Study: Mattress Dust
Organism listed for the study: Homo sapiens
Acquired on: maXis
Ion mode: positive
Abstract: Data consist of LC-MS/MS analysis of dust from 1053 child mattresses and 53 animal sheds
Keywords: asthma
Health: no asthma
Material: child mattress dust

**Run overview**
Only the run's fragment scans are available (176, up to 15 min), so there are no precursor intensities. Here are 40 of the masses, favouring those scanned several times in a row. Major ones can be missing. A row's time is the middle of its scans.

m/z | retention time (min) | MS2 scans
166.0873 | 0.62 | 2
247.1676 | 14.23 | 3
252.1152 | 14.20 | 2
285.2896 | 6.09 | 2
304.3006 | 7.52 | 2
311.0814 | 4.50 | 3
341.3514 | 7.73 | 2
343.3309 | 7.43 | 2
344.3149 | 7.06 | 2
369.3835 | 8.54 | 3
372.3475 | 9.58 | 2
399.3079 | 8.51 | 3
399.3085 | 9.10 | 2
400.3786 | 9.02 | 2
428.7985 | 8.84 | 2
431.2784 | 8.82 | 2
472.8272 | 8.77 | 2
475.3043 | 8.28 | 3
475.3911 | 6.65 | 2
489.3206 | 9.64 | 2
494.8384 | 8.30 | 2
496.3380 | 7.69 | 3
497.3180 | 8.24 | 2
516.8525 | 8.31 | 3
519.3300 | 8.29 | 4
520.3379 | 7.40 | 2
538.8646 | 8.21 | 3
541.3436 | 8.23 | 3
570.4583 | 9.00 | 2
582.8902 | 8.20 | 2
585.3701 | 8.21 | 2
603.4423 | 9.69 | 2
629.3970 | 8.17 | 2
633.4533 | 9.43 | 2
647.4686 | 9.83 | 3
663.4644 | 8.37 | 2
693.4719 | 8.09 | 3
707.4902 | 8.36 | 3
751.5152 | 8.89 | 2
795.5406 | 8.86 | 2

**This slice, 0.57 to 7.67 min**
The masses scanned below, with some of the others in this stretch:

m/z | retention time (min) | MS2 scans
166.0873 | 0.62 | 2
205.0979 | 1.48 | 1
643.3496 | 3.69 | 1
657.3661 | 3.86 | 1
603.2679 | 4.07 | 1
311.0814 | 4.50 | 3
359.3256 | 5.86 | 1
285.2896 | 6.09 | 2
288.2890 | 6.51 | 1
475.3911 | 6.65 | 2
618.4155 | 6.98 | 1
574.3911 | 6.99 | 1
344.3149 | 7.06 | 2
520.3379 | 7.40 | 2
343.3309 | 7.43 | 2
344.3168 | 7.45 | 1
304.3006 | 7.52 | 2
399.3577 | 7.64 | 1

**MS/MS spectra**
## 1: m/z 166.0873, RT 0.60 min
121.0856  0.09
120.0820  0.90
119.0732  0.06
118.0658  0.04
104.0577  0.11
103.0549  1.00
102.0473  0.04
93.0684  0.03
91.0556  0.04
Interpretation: Tentatively Phenylalanine, NC(Cc1ccccc1)C(=O)O or a related isomer (C9H11NO2, [M+H]+).
Fragment ions: 120.0820: C8H10N+ (loss of CH2O2); 103.0549: C8H7+ (loss of CH5NO2); 91.0556: C7H7+ (loss of C2H5NO2)
Chance of each structure for C9H11NO2 [M+H]+: Phenylalanine, NC(Cc1ccccc1)C(=O)O 0.36; other 0.64

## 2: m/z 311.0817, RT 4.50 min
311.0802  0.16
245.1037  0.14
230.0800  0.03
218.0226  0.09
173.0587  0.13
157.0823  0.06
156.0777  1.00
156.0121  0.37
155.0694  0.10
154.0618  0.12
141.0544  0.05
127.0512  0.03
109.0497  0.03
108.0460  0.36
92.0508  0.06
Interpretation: [M+H]+ of C12H14N4O4S, probably Sulfadimethoxine, COc1cc(NS(=O)(=O)c2ccc(N)cc2)nc(OC)n1. Class: Benzene and substituted derivatives.
Fragment ions: 311.0802: precursor; 245.1037: C12H13N4O2+ (loss of H2O2S); 218.0226: C6H8N3O4S+ (loss of C6H7N); 156.0777: C6H10N3O2+; 156.0121: C6H6NO2S+; 155.0694: C8H11O3+; 154.0618: C6H8N3O2+; 141.0544: C7H9O3+; 92.0508: C6H6N+
Chance of each structure for C12H14N4O4S [M+H]+: Sulfadimethoxine, COc1cc(NS(=O)(=O)c2ccc(N)cc2)nc(OC)n1 0.79; sulphamoprine, COc1cc(OC)nc(NS(=O)(=O)c2ccc(N)cc2)n1 0.09; Sulfadoxine, COc1ncnc(NS(=O)(=O)c2ccc(N)cc2)c1OC 0.05; other 0.07

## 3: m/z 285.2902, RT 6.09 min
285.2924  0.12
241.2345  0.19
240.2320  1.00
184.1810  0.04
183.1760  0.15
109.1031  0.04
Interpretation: Likely N-[3-(Dimethylamino)propyl]dodecanamide, CCCCCCCCCCCC(=O)NCCCN(C)C or a close isomer (C17H36N2O, [M+H]+). Class: Fatty Acyls.
Fragment ions: 285.2924: precursor; 240.2320: C15H30NO+ (loss of C2H7N); 183.1760: C12H23O+

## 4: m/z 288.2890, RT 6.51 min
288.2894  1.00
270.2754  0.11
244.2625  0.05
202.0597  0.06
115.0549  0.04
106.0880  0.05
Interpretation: Ion formula probably C17H38NO2+. This scan alone may not settle the call.

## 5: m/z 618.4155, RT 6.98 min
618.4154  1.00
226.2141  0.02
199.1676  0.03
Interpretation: Ion C30H61NNaO10+, likely [M+Na]+ of C30H61NO10; structure open. Another ion of the same compound would help confirm this.
Fragment ions: 618.4154: precursor; 226.2141: C14H28NO+; 199.1676: C12H23O2+

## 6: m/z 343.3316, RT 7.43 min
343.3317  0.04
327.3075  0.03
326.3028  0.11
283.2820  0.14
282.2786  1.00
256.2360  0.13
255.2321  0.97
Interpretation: Ion C20H43N2O2+, likely [M+H]+ of C20H42N2O2; structure open.
Fragment ions: 343.3317: precursor; 326.3028: C20H40NO2+ (loss of NH3); 282.2786: C18H36NO+ (loss of C2H7NO); 255.2321: C16H31O2+ (loss of C4H12N2)

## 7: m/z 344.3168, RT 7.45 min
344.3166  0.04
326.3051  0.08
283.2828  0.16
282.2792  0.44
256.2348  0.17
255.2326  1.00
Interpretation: Ion formula probably C20H42NO3+.
Fragment ions: 344.3166: precursor; 326.3051: C20H40NO2+ (loss of H2O); 282.2792: C18H36NO+ (loss of C2H6O2); 255.2326: C16H31O2+ (loss of C4H11NO)

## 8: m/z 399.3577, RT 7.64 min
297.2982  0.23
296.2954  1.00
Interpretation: Likely pendecamaine, CCCCCCCCCCCCCCCC(=O)NCCC[N+](C)(C)CC(=O)[O-] or a close isomer (C23H46N2O3, [M+H]+). Class: Carboxylic acids and derivatives.
Fragment ions: 296.2954: C19H38NO+

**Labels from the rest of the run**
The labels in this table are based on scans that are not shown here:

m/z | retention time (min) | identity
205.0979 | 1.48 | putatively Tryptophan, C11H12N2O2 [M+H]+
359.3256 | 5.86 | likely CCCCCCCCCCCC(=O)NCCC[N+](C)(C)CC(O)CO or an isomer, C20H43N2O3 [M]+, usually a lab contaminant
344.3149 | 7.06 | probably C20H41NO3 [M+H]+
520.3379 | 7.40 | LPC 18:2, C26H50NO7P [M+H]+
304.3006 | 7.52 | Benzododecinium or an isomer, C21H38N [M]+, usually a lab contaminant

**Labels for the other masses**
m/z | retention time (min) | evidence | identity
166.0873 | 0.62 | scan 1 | tentatively Phenylalanine or an isomer, C9H11NO2 [M+H]+
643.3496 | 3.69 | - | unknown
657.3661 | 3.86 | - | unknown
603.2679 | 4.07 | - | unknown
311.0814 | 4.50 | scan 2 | likely Sulfadimethoxine, C12H14N4O4S [M+H]+, often an added standard
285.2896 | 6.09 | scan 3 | likely N-[3-(Dimethylamino)propyl]dodecanamide or an isomer, C17H36N2O [M+H]+, usually a lab contaminant
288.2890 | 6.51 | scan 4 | tentatively C17H38NO2+
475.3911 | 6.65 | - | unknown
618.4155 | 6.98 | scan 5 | probably C30H61NO10 [M+Na]+
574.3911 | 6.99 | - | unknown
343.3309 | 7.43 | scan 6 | probably C20H42N2O2 [M+H]+
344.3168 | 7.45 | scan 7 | tentatively C20H42NO3+
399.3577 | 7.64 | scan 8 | likely pendecamaine or an isomer, C23H46N2O3 [M+H]+, usually a lab contaminant